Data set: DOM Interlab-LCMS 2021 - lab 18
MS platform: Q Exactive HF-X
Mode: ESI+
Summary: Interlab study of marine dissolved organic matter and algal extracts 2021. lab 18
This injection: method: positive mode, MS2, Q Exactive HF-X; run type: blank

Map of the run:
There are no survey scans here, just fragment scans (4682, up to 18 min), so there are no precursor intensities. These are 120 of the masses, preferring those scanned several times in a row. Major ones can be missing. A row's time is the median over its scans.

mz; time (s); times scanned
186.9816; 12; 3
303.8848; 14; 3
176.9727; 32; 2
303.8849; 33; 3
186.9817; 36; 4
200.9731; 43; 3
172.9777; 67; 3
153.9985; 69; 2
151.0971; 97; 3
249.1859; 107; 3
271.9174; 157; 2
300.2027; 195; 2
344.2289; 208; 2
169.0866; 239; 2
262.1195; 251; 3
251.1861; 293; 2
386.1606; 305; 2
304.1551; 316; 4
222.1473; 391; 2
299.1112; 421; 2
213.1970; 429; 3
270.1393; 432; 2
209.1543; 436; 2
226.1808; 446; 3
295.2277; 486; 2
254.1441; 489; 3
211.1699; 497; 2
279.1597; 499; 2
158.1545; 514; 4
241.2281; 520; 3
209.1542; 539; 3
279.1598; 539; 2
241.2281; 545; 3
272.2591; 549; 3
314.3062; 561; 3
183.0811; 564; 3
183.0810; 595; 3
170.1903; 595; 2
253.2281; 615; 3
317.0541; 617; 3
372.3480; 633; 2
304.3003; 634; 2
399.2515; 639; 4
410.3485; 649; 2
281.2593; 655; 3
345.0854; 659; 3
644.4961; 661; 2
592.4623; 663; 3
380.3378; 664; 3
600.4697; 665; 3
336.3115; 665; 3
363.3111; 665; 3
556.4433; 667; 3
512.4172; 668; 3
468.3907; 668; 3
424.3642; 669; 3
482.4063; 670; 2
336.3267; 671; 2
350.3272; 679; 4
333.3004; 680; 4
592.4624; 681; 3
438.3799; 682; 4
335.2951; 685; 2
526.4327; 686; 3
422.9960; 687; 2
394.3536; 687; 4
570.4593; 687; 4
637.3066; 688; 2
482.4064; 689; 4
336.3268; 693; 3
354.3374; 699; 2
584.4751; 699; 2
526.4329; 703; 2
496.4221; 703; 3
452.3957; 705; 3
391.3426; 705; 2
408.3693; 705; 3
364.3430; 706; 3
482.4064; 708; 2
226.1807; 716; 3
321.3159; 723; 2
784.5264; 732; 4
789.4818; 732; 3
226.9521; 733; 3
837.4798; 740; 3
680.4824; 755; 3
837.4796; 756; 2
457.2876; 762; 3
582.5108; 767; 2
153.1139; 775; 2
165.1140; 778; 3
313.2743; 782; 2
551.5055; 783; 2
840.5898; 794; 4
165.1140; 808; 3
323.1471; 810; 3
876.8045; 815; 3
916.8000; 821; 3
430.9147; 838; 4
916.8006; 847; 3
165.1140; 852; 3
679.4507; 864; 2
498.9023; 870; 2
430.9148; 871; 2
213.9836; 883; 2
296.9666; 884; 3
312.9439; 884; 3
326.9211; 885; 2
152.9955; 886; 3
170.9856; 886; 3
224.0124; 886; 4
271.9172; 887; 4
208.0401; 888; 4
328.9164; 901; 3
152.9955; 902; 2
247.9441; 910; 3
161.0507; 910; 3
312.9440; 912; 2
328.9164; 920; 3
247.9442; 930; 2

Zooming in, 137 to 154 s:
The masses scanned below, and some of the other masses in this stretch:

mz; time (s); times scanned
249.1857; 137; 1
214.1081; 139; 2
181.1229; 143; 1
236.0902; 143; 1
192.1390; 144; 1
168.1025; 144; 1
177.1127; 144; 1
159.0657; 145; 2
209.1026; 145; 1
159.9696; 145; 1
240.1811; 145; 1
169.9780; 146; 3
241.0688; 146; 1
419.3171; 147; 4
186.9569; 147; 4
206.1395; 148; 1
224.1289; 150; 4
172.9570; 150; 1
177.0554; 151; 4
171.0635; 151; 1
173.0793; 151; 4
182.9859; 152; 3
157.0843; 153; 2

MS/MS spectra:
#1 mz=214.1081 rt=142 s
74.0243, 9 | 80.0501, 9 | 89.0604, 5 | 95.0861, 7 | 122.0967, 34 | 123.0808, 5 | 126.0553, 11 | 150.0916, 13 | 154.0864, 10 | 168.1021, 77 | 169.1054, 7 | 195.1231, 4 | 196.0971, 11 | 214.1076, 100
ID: C10H15NO4, seen as [M+H]+. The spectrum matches kainic acid, C=C(C)C1CNC(C(=O)O)C1CC(=O)O (MSI level 2). Compound class: Organic acids and derivatives / Carboxylic acids and derivatives.
Annotated peaks: 214.1076 = C10H16NO4+ precursor; 196.0971 = C10H14NO3+ (loss of H2O); 168.1021 = C9H14NO2+ (loss of CH2O2); 154.0864 = C8H12NO2+ (*C1C(C(=C)C)CNC1C(=O)O); 150.0916 = C9H12NO+ (loss of CH2O2 + H2O); 126.0553 = C6H8NO2+ (loss of C4H8O2); 123.0808 = C8H11O+ (loss of C2H5NO3); 122.0967 = C8H12N+ (loss of C2H4O4); 95.0861 = C7H11+; 80.0501 = C5H6N+; 74.0243 = C2H4NO2+

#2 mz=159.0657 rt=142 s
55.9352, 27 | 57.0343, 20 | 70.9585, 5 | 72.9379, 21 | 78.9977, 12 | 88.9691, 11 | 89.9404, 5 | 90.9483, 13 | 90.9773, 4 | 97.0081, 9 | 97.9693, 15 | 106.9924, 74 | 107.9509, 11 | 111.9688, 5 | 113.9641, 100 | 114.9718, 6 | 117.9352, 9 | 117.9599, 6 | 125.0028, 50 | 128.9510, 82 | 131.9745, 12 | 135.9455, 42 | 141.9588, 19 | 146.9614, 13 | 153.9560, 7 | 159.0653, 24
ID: Ion formula C7H11O4+; adduct and structure open. May be an in-source fragment. Some main peaks are unassigned, so the spectrum may be mixed.

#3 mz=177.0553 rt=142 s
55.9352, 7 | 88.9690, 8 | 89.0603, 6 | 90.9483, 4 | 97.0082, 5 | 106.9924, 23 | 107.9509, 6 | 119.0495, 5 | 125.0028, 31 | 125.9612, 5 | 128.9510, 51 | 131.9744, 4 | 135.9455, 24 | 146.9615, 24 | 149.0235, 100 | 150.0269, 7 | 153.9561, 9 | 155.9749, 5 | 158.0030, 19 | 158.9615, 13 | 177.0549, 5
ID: Ion formula probably C10H9O3+. May be an in-source fragment. Some main peaks are unassigned, so the spectrum may be mixed.

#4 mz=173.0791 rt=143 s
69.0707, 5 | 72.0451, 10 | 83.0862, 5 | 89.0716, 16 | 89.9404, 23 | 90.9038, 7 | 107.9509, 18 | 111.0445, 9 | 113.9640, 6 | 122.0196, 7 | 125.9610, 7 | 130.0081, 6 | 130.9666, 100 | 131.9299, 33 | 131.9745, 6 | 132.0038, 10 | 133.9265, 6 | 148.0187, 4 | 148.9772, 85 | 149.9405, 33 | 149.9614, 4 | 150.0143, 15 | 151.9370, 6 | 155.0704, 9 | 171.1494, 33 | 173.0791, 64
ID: Ion formula probably C6H14NaO4+. This spectrum alone may not be enough to confirm it. Some main peaks are unassigned, so the spectrum may be mixed.

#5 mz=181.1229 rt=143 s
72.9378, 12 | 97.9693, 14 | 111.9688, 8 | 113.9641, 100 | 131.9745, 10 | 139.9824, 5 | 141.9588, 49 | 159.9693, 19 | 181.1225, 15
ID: Ion formula probably C11H17O2+. This ion alone may not settle the call. Some main peaks are unassigned, so the spectrum may be mixed.

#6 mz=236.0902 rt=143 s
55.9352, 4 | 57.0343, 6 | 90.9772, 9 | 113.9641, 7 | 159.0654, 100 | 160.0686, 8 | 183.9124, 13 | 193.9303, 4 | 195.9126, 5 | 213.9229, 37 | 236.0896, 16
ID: Comes out with scan 1, and together they fit one molecule, C10H15NO4, as [M+H]+ there and [M+Na]+ here. [M+Na]+ of C10H15NO4; best candidate, uncertain: kainic acid, C=C(C)C1CNC(C(=O)O)C1CC(=O)O. This ion alone may not settle the call.
Annotated peaks: 236.0896 = C10H15NNaO4+ precursor; 159.0654 = C7H11O4+ (loss of C3H4NNa); 57.0343 = C3H5O+

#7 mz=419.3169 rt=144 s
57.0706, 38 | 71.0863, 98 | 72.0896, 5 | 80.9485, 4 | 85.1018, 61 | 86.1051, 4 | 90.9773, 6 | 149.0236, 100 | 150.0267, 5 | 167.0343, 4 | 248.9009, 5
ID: Ion C26H43O4+, likely [M+H]+ of C26H42O4; structure open.
Annotated peaks: 167.0343 = C8H7O4+; 149.0236 = C8H5O3+; 85.1018 = C6H13+; 71.0863 = C5H11+; 57.0706 = C4H9+

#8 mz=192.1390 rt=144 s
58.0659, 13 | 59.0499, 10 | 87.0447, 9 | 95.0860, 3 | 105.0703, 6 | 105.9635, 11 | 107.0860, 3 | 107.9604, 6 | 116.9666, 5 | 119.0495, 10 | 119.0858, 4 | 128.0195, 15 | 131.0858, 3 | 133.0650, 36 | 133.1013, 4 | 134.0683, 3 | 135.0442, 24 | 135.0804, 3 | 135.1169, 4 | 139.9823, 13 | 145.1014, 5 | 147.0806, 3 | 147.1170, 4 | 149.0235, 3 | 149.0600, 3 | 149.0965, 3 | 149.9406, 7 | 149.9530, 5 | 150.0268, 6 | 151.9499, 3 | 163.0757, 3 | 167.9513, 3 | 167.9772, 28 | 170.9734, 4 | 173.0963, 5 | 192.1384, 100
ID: Ion C12H18NO+, likely [M+H]+ of C12H17NO; structure open.

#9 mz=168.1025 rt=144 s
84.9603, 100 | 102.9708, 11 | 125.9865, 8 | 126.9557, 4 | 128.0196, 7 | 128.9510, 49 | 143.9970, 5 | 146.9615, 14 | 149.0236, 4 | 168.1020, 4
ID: Ion formula probably C9H14NO2+. May be an in-source fragment. Some main peaks are unassigned, so the spectrum may be mixed.

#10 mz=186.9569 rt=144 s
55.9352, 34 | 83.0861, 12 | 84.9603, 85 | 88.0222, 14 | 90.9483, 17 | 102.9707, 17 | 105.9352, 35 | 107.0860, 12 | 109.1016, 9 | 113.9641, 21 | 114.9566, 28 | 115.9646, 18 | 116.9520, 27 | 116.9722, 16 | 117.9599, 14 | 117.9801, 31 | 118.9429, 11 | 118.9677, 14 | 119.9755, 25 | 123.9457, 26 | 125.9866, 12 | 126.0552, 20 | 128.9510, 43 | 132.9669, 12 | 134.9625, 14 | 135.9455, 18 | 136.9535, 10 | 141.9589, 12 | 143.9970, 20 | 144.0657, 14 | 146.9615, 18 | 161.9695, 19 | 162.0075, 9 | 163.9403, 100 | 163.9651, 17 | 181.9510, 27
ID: Reads as inorganic or metal-containing ion.

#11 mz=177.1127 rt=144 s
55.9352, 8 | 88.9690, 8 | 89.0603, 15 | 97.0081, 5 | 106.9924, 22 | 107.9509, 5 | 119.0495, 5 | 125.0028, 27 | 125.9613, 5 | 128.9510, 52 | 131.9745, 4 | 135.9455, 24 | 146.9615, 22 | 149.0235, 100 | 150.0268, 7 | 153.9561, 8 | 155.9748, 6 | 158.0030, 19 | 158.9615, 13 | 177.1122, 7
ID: Ion formula probably C8H17O4+. Some main peaks are unassigned, so the spectrum may be mixed.

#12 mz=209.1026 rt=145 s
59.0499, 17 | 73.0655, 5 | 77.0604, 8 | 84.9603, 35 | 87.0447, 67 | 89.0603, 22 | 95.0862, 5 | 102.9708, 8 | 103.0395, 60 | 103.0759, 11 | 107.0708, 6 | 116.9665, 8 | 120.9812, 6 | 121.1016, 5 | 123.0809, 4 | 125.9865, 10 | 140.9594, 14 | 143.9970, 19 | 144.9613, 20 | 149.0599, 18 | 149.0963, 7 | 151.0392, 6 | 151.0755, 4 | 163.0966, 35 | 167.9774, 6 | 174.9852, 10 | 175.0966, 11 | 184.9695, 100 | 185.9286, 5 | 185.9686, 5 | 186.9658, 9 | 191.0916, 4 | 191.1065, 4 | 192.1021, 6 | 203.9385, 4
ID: Ion formula C8H17O6+; adduct and structure open.

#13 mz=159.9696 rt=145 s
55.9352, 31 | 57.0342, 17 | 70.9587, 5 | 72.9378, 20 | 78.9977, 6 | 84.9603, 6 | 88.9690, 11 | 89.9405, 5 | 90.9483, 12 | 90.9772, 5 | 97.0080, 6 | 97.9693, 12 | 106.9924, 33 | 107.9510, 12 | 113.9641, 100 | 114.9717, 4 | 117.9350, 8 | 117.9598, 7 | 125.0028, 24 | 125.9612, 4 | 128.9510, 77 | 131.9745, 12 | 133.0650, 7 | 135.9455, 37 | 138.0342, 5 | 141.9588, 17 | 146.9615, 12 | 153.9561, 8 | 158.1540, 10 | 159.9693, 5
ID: Reads as inorganic or metal-containing ion.

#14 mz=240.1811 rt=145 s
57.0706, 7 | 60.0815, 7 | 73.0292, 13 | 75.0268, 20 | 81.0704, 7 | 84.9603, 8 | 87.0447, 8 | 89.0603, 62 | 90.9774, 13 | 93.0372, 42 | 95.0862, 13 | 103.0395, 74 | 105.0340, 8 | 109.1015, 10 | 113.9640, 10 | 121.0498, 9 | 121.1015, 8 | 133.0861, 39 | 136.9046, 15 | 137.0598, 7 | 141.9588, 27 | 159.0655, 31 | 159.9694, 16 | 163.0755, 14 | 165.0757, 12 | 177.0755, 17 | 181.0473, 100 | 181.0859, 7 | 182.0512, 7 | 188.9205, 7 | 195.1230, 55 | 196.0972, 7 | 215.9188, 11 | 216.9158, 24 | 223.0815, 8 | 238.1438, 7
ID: Ion formula probably C10H26NO5+. This spectrum alone may not be enough to confirm it.

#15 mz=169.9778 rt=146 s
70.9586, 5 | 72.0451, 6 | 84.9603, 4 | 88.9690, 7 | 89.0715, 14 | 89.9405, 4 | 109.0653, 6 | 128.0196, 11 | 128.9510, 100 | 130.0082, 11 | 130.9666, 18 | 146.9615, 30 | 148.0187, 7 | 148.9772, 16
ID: Likely iron adduct ion: FeC4H6N2O2+. A better scan would help confirm this.

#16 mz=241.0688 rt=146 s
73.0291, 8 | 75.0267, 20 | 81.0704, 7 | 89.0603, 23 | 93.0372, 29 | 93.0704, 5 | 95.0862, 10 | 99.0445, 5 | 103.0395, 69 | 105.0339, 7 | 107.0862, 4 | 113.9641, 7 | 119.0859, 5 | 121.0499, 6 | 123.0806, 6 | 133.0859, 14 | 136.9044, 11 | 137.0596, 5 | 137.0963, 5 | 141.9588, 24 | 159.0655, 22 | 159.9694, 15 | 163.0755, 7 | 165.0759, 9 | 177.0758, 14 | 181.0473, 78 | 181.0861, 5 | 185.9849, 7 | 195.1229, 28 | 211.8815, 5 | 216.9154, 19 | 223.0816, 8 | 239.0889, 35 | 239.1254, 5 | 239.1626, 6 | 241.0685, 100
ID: Ion C9H14NaO6+, likely [M+Na]+ of C9H14O6; structure open.
Ranked candidates for C9H14O6 [M+Na]+: triacetin, CC(=O)OCC(COC(C)=O)OC(C)=O 16%; none of these 84%
Annotated peaks: 241.0685 = C9H14NaO6+ precursor; 181.0473 = C7H10NaO4+ (loss of C2H4O2); 177.0758 = C7H13O5+ (loss of C2HNaO); 165.0759 = C6H13O5+ (loss of C3HNaO); 159.0655 = C7H11O4+ (loss of C2H3NaO2); 137.0596 = C8H9O2+; 133.0859 = C6H13O3+; 123.0806 = C8H11O+; 121.0499 = C4H9O4+; 105.0339 = C7H5O+; 103.0395 = C4H7O3+; 99.0445 = C5H7O2+; 95.0862 = C7H11+; 93.0704 = C7H9+; 89.0603 = C4H9O2+; 81.0704 = C6H9+; 73.0291 = C3H5O2+

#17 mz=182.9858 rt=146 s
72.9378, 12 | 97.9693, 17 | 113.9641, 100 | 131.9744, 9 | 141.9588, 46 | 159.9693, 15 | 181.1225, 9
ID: Reads as inorganic or metal-containing ion.

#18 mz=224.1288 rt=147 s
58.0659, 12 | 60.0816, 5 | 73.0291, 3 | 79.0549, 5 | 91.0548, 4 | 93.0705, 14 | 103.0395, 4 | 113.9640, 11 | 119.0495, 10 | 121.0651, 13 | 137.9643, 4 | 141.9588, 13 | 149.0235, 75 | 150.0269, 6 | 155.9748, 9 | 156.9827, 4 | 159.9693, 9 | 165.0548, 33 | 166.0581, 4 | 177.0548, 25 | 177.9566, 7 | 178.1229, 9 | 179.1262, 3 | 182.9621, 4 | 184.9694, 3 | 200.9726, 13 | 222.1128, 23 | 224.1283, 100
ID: Ion formula probably C12H18NO3+. This ion alone may not settle the call.

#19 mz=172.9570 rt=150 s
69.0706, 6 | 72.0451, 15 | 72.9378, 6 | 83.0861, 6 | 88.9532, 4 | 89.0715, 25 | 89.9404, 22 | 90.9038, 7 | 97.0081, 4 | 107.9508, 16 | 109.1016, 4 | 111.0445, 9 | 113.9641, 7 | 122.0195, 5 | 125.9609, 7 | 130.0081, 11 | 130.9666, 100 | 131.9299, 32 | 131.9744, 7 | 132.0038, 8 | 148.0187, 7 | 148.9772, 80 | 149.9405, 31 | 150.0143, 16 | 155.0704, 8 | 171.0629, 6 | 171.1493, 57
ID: Unknown.

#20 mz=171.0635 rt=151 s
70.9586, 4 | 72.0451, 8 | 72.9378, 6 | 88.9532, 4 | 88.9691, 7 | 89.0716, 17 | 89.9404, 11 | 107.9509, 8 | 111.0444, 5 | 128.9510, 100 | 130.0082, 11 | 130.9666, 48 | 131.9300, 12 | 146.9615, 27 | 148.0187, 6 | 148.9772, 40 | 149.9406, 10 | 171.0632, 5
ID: Ion formula probably C6H12NaO4+. This spectrum alone may not be enough to confirm it. Some main peaks are unassigned, so the spectrum may be mixed.

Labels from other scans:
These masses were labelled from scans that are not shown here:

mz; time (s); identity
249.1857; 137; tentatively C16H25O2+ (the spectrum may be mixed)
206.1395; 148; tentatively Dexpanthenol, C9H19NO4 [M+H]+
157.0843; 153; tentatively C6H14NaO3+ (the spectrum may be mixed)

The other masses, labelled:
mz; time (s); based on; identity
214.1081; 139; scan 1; putatively kainic acid, C10H15NO4 [M+H]+
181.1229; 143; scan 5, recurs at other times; tentatively C11H17O2+ (the spectrum may be mixed) (perhaps background, or a peak's tail)
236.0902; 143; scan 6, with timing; probably [M+Na]+ of the molecule that gives 214.1081 (putatively kainic acid)
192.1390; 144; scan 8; probably C12H17NO [M+H]+
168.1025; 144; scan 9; tentatively C9H14NO2+ (the spectrum may be mixed)
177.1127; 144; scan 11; tentatively C8H17O4+ (the spectrum may be mixed)
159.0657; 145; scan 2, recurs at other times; probably C7H11O4+ (the spectrum may be mixed) (perhaps background, or a peak's tail)
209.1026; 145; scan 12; probably C8H17O6+
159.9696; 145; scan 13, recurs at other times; probably an inorganic or metal-containing ion (perhaps background, or a peak's tail)
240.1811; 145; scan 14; tentatively C10H26NO5+
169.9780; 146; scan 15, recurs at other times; probably an iron adduct ion (perhaps background, or a peak's tail)
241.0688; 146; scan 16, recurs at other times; probably C9H14O6 [M+Na]+ (perhaps background, or a peak's tail)
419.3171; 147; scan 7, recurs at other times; probably C26H42O4 [M+H]+ (perhaps background, or a peak's tail)
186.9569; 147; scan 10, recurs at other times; probably an inorganic or metal-containing ion (perhaps background, or a peak's tail)
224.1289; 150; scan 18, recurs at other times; tentatively C12H18NO3+ (perhaps background, or a peak's tail)
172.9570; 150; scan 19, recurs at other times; unlabelled (perhaps background, or a peak's tail)
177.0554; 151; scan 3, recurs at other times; tentatively C10H9O3+ (the spectrum may be mixed) (perhaps background, or a peak's tail)
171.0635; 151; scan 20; tentatively C6H12NaO4+ (the spectrum may be mixed)
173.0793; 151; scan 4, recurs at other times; tentatively C6H14NaO4+ (the spectrum may be mixed) (perhaps background, or a peak's tail)
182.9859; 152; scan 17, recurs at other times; probably an inorganic or metal-containing ion (perhaps background, or a peak's tail)

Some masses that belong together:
- At 139 s, 2 masses probably come from one molecule, putatively kainic acid (C10H15NO4): 214.1081 [M+H]+ and 236.0902 [M+Na]+.